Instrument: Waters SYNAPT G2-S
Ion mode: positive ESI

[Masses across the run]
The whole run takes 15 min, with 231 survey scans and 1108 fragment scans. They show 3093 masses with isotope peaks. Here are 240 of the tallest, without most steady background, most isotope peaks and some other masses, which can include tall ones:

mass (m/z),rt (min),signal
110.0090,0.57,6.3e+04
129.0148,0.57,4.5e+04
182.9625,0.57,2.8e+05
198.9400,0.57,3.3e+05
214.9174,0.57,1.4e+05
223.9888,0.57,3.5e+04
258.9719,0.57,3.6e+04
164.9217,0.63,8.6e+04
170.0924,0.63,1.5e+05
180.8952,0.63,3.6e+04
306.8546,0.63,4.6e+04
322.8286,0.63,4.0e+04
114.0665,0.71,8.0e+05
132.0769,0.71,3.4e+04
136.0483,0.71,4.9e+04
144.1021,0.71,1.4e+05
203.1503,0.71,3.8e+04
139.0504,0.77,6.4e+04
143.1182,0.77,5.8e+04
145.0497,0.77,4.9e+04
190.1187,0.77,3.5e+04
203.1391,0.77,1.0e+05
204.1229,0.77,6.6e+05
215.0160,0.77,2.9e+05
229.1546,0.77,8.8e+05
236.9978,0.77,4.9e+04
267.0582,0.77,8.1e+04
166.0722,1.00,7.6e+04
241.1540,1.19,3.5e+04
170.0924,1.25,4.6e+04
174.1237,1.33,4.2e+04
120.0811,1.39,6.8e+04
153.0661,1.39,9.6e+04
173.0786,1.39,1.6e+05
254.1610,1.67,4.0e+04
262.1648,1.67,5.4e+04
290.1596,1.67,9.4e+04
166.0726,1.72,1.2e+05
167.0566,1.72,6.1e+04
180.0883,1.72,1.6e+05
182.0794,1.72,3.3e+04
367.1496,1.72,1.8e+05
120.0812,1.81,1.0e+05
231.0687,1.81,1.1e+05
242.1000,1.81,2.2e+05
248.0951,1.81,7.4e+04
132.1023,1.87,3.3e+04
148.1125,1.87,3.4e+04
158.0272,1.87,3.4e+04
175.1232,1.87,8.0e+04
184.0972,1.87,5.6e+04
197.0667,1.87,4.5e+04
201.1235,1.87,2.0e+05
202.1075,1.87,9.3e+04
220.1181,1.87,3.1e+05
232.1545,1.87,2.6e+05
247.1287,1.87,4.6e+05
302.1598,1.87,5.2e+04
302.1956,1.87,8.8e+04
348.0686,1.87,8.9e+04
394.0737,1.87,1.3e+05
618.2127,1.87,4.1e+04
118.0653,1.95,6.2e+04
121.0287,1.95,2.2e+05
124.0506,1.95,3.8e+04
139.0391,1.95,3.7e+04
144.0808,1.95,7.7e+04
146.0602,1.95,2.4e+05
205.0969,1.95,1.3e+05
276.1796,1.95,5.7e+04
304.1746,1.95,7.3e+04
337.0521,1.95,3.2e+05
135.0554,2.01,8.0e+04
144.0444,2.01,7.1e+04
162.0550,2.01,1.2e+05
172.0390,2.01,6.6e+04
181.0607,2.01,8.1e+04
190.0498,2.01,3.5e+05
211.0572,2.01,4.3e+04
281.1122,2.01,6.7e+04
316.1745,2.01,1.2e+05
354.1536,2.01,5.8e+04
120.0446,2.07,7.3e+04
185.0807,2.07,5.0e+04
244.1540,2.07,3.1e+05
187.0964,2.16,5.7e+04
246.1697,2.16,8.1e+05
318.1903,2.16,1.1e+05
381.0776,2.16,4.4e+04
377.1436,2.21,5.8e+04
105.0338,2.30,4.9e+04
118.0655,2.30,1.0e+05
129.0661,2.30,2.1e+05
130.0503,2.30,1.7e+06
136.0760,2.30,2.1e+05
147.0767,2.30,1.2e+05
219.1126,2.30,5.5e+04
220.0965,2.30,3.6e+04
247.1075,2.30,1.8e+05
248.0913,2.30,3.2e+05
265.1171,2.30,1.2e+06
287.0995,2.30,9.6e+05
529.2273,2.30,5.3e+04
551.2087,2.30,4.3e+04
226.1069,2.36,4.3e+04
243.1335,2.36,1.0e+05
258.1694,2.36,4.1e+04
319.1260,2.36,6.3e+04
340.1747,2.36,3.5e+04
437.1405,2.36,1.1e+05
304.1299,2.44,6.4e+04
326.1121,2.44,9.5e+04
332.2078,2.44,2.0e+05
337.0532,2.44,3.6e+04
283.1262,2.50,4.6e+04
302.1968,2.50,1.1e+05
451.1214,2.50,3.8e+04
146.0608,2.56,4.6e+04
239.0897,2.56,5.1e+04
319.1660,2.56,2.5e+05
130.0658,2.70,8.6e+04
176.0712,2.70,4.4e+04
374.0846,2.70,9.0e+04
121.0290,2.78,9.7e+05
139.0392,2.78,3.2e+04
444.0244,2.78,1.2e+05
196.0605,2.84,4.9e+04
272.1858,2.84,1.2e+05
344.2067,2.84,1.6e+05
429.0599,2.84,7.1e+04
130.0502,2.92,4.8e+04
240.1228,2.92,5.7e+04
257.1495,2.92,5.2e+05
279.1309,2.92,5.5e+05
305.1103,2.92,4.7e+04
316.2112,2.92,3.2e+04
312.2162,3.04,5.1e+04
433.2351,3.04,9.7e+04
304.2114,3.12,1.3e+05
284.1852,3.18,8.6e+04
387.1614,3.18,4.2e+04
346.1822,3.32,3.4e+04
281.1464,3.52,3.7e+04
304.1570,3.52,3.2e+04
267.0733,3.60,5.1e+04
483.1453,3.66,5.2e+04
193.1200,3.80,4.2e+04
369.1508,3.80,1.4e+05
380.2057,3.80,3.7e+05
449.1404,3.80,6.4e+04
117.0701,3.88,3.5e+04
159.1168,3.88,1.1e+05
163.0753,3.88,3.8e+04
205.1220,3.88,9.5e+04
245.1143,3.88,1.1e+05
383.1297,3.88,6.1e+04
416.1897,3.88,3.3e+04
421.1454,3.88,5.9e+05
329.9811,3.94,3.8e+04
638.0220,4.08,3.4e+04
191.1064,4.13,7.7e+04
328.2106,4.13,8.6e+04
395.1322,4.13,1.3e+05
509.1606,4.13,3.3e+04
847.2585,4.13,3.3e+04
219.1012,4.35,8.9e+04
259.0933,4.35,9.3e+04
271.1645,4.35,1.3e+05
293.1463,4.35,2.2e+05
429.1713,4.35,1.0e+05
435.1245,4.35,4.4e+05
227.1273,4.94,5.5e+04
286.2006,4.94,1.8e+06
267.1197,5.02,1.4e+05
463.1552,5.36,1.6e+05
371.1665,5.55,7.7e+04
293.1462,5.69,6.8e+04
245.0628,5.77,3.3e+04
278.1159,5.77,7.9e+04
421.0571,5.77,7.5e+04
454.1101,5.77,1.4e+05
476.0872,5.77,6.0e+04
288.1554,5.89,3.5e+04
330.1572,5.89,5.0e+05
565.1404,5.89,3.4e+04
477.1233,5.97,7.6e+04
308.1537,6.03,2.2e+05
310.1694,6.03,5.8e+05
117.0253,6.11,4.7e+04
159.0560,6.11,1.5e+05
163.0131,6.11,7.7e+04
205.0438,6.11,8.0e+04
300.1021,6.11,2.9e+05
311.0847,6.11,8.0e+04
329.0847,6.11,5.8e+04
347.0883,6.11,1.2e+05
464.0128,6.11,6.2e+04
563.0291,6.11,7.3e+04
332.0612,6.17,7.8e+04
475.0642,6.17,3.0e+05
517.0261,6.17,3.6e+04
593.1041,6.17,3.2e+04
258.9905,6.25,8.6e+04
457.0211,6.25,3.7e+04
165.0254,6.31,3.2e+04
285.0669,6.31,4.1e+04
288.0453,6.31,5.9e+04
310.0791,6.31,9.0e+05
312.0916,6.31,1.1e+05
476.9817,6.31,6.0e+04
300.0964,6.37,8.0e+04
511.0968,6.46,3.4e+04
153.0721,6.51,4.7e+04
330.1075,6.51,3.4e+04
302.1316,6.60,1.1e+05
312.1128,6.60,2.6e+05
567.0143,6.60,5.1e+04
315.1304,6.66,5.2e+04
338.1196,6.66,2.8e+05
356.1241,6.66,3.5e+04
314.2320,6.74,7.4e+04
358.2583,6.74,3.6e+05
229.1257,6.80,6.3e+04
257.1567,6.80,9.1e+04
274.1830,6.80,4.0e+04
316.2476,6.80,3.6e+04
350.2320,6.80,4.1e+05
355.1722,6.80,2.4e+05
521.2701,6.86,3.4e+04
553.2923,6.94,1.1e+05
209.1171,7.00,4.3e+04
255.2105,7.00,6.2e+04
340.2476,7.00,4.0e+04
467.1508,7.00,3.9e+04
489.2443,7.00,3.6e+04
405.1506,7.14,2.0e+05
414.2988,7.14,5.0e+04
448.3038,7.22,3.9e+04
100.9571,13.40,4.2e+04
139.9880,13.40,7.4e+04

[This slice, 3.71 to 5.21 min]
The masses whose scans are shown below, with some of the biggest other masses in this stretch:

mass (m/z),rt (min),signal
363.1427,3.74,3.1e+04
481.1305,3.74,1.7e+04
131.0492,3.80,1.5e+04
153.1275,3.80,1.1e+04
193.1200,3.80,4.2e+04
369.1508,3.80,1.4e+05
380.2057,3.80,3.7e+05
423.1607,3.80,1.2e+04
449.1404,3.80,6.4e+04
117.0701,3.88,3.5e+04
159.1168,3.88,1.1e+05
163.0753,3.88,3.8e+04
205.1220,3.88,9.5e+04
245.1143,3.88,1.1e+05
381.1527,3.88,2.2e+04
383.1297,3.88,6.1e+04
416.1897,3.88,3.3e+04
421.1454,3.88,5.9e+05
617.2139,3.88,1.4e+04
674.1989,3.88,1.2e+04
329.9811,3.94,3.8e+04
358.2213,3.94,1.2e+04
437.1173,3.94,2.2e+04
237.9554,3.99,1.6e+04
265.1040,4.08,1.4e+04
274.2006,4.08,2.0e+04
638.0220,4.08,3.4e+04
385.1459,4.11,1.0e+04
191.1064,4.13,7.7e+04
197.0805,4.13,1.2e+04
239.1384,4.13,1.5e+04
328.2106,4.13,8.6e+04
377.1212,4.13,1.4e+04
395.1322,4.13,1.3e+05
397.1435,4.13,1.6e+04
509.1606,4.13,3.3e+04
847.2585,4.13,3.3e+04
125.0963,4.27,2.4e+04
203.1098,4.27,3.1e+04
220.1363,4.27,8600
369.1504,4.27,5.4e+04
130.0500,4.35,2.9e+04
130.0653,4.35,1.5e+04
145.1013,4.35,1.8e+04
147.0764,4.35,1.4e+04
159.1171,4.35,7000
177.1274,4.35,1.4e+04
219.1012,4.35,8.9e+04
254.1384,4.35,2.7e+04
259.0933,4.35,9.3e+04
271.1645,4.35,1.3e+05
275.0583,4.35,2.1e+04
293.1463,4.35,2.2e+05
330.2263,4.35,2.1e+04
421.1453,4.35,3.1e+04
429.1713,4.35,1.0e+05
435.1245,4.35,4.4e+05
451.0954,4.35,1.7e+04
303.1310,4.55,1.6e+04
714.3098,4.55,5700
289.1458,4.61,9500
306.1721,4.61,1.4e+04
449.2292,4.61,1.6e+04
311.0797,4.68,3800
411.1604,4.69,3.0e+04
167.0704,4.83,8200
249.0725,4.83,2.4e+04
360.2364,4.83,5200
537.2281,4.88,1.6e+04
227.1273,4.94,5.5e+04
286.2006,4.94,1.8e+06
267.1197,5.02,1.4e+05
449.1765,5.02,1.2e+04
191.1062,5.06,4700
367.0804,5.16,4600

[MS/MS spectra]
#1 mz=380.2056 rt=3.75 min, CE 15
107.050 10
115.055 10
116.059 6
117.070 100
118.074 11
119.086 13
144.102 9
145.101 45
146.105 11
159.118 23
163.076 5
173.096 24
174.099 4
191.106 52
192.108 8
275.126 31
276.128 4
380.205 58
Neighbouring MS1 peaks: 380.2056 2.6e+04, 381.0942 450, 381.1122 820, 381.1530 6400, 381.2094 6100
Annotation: Assigned ions: 275.126 C16H19O4+, 191.106 C12H15O2+, 173.096 C12H13O+, 159.118 C12H15+, 145.101 C11H13+, 117.070 C9H9+. Ion formula probably C20H30NO6+. Estimated probability 0.79.

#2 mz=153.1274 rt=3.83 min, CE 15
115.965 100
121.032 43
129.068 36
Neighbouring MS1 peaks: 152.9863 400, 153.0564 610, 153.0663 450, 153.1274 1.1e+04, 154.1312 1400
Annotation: Ion formula probably C10H17O+.

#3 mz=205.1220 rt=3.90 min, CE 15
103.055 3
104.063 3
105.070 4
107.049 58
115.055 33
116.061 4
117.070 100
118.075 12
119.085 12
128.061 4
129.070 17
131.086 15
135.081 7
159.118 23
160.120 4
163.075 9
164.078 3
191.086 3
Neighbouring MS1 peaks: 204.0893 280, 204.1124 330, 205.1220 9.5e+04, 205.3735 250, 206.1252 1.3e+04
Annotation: Mass differences fit CH2O2 to 159.118. Fragment formulas: 117.070 C9H9+, 107.049 C7H7O+. [M+H-H2O]+ of C13H18O3; best candidate, uncertain: 2-Hydroxyibuprofen, CC(C(=O)O)c1ccc(CC(C)(C)O)cc1. Estimated probability 0.58.
Possible structures for C13H18O3 [M+H-H2O]+ (probability):
- 2-Hydroxyibuprofen, CC(C(=O)O)c1ccc(CC(C)(C)O)cc1: 0.58
- other: 0.42

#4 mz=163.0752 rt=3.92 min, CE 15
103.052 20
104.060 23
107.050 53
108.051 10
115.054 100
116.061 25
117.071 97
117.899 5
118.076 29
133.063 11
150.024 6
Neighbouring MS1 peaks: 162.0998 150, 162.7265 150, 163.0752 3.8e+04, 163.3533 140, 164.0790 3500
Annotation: Assigned product ions: 117.071 C9H9+, 115.054 C9H7+, 107.050 C7H7O+. The ion is C10H11O2+. Possibly formed in the source. Estimated probability 1.00.

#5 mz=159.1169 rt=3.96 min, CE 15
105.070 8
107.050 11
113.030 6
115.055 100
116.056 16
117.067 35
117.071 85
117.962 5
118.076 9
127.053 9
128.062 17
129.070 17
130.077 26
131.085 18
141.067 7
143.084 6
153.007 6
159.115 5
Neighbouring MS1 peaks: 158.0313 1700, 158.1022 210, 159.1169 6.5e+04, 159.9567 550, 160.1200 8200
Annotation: Elutes with scan 3, whose fragments include this mass, so it may be a piece broken off in the ion source. From this scan alone: Peaks explained: 131.085 C10H11+, 129.070 C10H9+, 117.071 C9H9+, 115.055 C9H7+. The ion is C12H15+. Possibly formed in the source. Estimated probability 1.00.

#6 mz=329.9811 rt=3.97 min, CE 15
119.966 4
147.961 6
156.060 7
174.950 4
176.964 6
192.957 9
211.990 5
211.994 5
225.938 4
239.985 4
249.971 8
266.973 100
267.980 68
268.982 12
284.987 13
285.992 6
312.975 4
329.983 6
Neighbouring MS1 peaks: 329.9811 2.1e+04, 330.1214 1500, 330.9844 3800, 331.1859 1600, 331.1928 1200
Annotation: Likely inorganic or metal-containing ion. Estimated probability 0.80.

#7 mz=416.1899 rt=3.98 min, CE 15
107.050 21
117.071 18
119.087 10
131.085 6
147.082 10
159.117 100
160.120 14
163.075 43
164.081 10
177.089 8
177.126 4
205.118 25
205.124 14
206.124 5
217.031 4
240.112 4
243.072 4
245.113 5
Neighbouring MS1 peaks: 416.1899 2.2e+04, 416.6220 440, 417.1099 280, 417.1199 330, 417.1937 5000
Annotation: Peaks explained: 163.075 C10H11O2+, 159.117 C12H15+, 107.050 C7H7O+. Ion C19H30NO9+, likely [M+NH4]+ of C19H26O9; structure open. Estimated probability 0.93.

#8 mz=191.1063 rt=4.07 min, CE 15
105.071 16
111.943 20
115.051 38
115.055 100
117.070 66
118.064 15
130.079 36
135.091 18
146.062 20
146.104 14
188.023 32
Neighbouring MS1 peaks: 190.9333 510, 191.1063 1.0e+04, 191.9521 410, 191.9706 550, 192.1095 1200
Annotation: Fragments: 117.070 C9H9+, 115.055 C9H7+. Ion C12H15O2+, likely [M+H]+ of C12H14O2; structure open. Estimated probability 0.74.
Possible structures for C12H14O2 [M+H]+ (probability):
- [(E)-3-phenylprop-2-enyl] propanoate, CCC(=O)OCC=Cc1ccccc1: 0.32
- 3,7-Dimethyl-5-indanecarboxylic acid, Cc1cc(C(=O)O)cc2c1CCC2C: 0.04
- other: 0.64

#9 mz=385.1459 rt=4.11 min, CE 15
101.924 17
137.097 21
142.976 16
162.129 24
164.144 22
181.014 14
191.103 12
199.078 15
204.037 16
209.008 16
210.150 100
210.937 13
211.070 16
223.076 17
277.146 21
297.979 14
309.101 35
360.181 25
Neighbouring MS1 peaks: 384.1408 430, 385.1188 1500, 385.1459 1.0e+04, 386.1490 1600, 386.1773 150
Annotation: Fragments with one fitting formula: 164.144 C11H18N+. No confident formula. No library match.

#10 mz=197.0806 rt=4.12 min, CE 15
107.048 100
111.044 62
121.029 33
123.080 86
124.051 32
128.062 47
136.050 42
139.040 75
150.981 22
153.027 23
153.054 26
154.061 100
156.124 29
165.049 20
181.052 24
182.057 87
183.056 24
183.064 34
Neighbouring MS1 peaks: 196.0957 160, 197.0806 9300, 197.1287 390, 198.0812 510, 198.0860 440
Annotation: Assigned product ions: 139.040 C7H7O3+, 123.080 C8H11O+, 107.048 C7H7O+. The ion is C10H13O4+. Estimated probability 0.92.
Possible structures for C10H12O4 [M+H]+ (probability):
- p-Benzoquinone, 2,5-dimethoxy-3,6-dimethyl-, COC1=C(C)C(=O)C(OC)=C(C)C1=O: 0.08
- 2,6-dimethoxy-3,5-dimethylcyclohexa-2,5-diene-1,4-dione, COC1=C(C)C(=O)C(C)=C(OC)C1=O: 0.06
- 4,5-dimethoxy-3,6-dimethylcyclohexa-3,5-diene-1,2-dione, COC1=C(C)C(=O)C(=O)C(C)=C1OC: 0.06
- Aurantiogliocladin, COC1=C(OC)C(=O)C(C)=C(C)C1=O: 0.05
- other: 0.75

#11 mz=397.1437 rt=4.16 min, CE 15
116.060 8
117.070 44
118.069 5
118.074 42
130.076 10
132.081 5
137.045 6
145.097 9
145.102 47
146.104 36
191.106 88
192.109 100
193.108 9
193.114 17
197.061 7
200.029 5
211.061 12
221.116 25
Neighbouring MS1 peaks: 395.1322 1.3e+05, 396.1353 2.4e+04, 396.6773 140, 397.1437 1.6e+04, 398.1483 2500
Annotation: Fragments with one fitting formula: 145.102 C11H13+, 132.081 C9H10N+, 117.070 C9H9+. Formula candidates: C18H25N2O6S+, score 0.12. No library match.

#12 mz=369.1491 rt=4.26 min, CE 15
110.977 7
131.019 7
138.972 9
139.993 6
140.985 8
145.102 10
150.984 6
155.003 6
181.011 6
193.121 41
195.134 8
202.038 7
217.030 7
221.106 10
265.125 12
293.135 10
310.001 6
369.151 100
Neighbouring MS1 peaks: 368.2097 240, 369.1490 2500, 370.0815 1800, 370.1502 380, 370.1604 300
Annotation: Ion formula probably C16H26NaO8+. This scan alone may not settle the call.

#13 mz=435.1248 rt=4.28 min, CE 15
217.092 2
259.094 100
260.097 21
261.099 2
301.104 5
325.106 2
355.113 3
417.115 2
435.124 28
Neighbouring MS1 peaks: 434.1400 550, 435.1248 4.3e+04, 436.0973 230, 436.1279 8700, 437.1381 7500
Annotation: Mass differences fit C6H8O6 to 259.094. Ion C19H24NaO10+, likely [M+Na]+ of C19H24O10; structure open. This scan alone may not settle the call. Estimated probability 0.70.

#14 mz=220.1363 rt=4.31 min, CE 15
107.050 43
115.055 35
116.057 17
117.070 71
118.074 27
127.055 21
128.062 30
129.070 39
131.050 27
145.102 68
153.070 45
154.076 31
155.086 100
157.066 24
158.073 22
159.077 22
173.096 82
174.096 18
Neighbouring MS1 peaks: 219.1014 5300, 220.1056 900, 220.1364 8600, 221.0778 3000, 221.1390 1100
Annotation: No confident formula. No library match.

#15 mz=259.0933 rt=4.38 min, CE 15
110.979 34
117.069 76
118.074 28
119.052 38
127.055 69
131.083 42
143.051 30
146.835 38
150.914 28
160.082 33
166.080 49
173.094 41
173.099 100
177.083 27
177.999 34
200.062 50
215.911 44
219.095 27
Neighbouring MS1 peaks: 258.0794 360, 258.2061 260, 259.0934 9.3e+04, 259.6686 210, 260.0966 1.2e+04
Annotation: Appears at about the same time as scan 13, whose fragments include this mass, so it may be a piece broken off in the ion source. From this scan alone: Mass differences fit C3H2O3 to 173.094. Ion formula probably C13H16NaO4+. Another ion of the same compound would help confirm this. Much of the strong signal is not assigned to this ion.

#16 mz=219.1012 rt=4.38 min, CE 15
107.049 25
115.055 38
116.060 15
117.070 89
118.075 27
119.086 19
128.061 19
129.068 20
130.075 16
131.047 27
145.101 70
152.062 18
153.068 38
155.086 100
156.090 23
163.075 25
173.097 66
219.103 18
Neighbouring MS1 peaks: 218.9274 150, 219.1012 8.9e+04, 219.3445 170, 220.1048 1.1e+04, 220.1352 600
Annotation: Assigned product ions: 155.086 C12H11+, 117.070 C9H9+. The ion is C13H15O3+. Estimated probability 1.00.

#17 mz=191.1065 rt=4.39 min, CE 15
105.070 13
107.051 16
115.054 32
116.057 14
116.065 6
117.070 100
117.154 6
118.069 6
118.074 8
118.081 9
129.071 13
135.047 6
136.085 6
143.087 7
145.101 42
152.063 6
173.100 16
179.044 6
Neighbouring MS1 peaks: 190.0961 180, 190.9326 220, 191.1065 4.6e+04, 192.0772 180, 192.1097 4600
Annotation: Peaks explained: 145.101 C11H13+, 117.070 C9H9+, 115.054 C9H7+. The ion is C12H15O2+. Estimated probability 1.00.

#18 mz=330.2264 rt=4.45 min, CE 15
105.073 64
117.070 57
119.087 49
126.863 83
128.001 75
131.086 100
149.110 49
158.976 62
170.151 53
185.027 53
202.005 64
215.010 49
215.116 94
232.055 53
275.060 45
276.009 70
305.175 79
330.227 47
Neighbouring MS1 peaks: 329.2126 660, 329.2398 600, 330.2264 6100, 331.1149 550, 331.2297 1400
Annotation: The ion is C17H32NO5+. This scan alone may not settle the call. Much of the strong signal is not assigned to this ion.

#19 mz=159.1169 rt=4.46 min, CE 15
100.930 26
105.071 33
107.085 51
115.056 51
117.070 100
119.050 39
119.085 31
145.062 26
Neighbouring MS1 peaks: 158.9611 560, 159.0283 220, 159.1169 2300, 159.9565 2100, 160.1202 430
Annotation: Mass differences fit C3H6 to 117.070. Assigned product ions: 119.085 C9H11+, 117.070 C9H9+, 107.085 C8H11+, 105.071 C8H9+. Ion formula probably C12H15+. Estimated probability 0.73. The spectrum may be mixed.

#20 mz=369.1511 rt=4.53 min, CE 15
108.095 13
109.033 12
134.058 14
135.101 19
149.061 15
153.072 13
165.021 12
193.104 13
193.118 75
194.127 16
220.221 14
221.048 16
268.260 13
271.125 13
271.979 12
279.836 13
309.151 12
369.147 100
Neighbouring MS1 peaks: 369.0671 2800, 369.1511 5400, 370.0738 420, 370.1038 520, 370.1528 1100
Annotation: Mass differences fit C6H8O6 to 193.118. Fragments with one fitting formula: 135.101 C6H15O3+. No confident formula. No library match.

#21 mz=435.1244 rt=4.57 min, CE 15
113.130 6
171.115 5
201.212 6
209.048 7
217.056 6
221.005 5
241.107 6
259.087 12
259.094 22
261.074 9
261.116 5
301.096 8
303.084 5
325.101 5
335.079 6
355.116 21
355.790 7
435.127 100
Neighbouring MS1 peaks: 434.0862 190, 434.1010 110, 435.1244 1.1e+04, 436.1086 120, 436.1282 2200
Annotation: Mass differences fit C5H8O4 to 303.084, C6H8O6 to 259.094. Ion formula probably C19H24NaO10+. This scan alone may not settle the call.

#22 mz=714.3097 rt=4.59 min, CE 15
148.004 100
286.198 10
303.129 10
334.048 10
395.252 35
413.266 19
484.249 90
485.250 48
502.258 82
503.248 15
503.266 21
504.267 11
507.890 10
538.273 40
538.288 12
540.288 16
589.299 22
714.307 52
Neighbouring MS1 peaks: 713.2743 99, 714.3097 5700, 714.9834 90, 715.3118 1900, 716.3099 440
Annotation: Ion formula probably C32H53NNaO13S+. Estimated probability 0.82.

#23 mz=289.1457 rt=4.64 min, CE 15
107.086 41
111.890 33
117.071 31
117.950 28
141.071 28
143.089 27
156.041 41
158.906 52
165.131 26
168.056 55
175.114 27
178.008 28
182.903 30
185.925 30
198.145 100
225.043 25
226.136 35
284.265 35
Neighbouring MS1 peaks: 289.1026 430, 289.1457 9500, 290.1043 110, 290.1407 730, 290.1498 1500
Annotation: Mass differences fit C6H10O4 to 143.089. Fragments with one fitting formula: 141.071 C11H9+, 107.086 C8H11+. No confident formula. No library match.

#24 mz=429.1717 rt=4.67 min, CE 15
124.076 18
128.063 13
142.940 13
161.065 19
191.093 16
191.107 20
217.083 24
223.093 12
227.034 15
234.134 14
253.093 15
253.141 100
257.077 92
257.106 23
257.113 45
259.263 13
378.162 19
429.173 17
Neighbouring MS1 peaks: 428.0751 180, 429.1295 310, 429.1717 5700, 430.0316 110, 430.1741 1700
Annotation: Mass differences fit C6H8O6 to 253.141. The ion is C18H30NaO10+. This scan alone may not settle the call.

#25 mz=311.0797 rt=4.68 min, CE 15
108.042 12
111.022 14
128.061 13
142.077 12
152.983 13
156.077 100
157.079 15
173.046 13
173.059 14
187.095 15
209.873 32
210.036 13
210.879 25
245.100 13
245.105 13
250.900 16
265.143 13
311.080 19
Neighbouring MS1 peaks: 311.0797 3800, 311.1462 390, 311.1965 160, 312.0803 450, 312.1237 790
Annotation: Peaks explained: 245.105 C12H13N4O2+, 173.046 C8H5N4O+, 156.077 C6H10N3O2+. [M+H]+ of C12H14N4O4S; best candidate, uncertain: Sulfadimethoxine, COc1cc(NS(=O)(=O)c2ccc(N)cc2)nc(OC)n1. Estimated probability 0.59.
Possible structures for C12H14N4O4S [M+H]+ (probability):
- Sulfadimethoxine, COc1cc(NS(=O)(=O)c2ccc(N)cc2)nc(OC)n1: 0.59
- Sulfadoxine, COc1ncnc(NS(=O)(=O)c2ccc(N)cc2)c1OC: 0.15
- sulphamoprine, COc1cc(OC)nc(NS(=O)(=O)c2ccc(N)cc2)n1: 0.05
- other: 0.21

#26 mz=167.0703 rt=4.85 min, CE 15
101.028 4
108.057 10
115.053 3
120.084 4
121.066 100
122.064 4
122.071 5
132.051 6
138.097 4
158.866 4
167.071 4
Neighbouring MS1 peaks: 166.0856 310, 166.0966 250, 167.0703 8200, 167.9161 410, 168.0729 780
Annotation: Ion C9H11O3+, likely [M+H]+ of C9H10O3; structure open. Estimated probability 0.96.
Possible structures for C9H10O3 [M+H]+ (probability):
- 3-Methoxyphenylacetic acid, COc1cccc(CC(=O)O)c1: 0.21
- other: 0.79

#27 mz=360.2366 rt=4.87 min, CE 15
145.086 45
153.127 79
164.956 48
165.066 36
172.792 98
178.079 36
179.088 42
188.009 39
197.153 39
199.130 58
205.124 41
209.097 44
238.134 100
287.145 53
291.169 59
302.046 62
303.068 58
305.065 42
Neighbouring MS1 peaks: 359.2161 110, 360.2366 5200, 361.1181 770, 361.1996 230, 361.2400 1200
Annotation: No confident formula. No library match.

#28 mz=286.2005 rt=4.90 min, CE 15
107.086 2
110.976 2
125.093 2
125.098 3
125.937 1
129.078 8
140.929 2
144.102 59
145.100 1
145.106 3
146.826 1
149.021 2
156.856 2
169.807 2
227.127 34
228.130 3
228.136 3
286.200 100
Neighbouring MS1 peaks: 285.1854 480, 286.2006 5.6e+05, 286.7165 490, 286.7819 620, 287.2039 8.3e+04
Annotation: Assigned product ions: 227.127 C12H19O4+, 144.102 C7H14NO2+. The ion is C15H28NO4+. Estimated probability 0.99.

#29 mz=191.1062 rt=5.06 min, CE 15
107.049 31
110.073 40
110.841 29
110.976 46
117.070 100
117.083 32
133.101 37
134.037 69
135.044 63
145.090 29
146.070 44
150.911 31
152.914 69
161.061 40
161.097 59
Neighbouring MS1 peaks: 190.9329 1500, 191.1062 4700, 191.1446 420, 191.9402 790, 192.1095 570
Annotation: The ion is C12H15O2+. Estimated probability 0.95.
Possible structures for C12H14O2 [M+H]+ (probability):
- Ligustilide, CCCC=C1OC(=O)C2=C1CCC=C2: 0.38
- other: 0.62

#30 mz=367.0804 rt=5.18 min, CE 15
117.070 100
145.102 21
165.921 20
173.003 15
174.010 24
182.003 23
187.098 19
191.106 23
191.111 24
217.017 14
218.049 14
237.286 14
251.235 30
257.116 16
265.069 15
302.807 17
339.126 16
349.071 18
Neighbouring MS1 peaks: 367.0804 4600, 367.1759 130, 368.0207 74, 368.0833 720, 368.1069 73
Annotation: Mass differences fit H2O to 349.071. Fragments with one fitting formula: 145.102 C11H13+, 117.070 C9H9+. Formula candidates: C12H19N2O9S+, score 0.34. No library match.

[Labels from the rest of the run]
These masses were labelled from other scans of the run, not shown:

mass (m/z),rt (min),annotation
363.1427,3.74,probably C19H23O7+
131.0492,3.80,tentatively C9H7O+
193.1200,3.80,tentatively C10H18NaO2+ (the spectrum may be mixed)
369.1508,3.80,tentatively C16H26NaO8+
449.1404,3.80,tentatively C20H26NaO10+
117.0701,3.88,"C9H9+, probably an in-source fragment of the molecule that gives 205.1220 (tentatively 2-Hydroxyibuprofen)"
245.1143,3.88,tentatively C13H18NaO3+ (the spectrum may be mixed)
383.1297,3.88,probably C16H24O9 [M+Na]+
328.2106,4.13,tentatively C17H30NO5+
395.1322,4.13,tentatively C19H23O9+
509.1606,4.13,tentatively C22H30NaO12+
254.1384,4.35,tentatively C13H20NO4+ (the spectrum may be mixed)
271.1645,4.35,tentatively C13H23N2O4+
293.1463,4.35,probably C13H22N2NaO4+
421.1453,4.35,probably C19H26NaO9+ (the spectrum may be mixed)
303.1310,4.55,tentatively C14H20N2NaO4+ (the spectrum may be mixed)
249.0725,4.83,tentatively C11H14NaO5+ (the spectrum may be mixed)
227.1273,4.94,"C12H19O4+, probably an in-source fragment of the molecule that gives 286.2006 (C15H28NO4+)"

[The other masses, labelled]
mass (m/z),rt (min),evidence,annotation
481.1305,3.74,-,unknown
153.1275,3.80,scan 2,tentatively C10H17O+
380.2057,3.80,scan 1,tentatively C20H30NO6+
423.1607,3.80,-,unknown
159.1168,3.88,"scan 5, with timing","C12H15+, probably an in-source fragment of the molecule that gives 205.1220 (tentatively 2-Hydroxyibuprofen)"
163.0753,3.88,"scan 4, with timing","C10H11O2+, probably an in-source fragment of the molecule that gives 416.1897 (C19H26O9)"
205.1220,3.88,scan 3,"tentatively 2-Hydroxyibuprofen, C13H18O3 [M+H-H2O]+"
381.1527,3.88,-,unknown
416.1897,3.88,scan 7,probably C19H26O9 [M+NH4]+
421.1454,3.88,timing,probably [M+Na]+ of the molecule that gives 416.1897 (C19H26O9)
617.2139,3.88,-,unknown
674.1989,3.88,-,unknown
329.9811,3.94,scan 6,probably an inorganic or metal-containing ion
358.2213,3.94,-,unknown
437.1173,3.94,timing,probably [M+K]+ of the molecule that gives 416.1897 (C19H26O9)
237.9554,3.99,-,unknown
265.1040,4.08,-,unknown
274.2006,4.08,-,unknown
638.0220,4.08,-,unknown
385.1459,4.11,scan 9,unknown
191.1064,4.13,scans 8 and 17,probably C12H14O2 [M+H]+
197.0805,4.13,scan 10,C10H13O4+
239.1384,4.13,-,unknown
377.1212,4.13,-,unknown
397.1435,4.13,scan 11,unknown
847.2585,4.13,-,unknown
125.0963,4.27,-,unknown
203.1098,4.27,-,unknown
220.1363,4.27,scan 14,unknown
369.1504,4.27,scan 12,tentatively C16H26NaO8+
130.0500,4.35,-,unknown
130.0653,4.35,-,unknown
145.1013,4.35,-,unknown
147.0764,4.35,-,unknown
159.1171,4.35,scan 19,tentatively C12H15+ (the spectrum may be mixed)
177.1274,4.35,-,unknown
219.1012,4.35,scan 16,C13H15O3+
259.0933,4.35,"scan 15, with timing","C13H16NaO4+, probably an in-source fragment of the molecule that gives 435.1245 (C19H24O10)"
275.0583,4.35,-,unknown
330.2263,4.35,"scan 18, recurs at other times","probably C17H32NO5+ (the spectrum may be mixed) (perhaps background, or a peak's tail)"
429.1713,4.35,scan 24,probably C18H30NaO10+
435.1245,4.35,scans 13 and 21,probably C19H24O10 [M+Na]+
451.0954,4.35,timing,probably [M+K]+ of the molecule that gives 435.1245 (C19H24O10)
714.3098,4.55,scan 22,tentatively C32H53NNaO13S+
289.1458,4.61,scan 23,unknown
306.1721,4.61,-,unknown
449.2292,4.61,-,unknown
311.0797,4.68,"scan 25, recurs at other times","tentatively Sulfadimethoxine, C12H14N4O4S [M+H]+, often an added standard (perhaps background, or a peak's tail)"
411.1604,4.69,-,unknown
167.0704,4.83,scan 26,probably C9H10O3 [M+H]+
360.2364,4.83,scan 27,unknown
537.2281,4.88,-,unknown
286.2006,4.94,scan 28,C15H28NO4+
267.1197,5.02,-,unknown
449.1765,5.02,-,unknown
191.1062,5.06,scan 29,C12H15O2+
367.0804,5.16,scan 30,unknown

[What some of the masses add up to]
- At 3.88 min, 3 masses probably come from one molecule, tentatively 2-Hydroxyibuprofen (C13H18O3): 205.1220 [M+H-H2O]+, 117.0701 fragment and 159.1168 fragment.
- At 3.88 min, 4 masses probably come from one molecule, C19H26O9: 416.1897 [M+NH4]+, 421.1454 [M+Na]+, 437.1173 [M+K]+ and 163.0753 fragment.
- At 4.35 min, 3 masses probably come from one molecule, C19H24O10: 435.1245 [M+Na]+, 451.0954 [M+K]+ and 259.0933 fragment.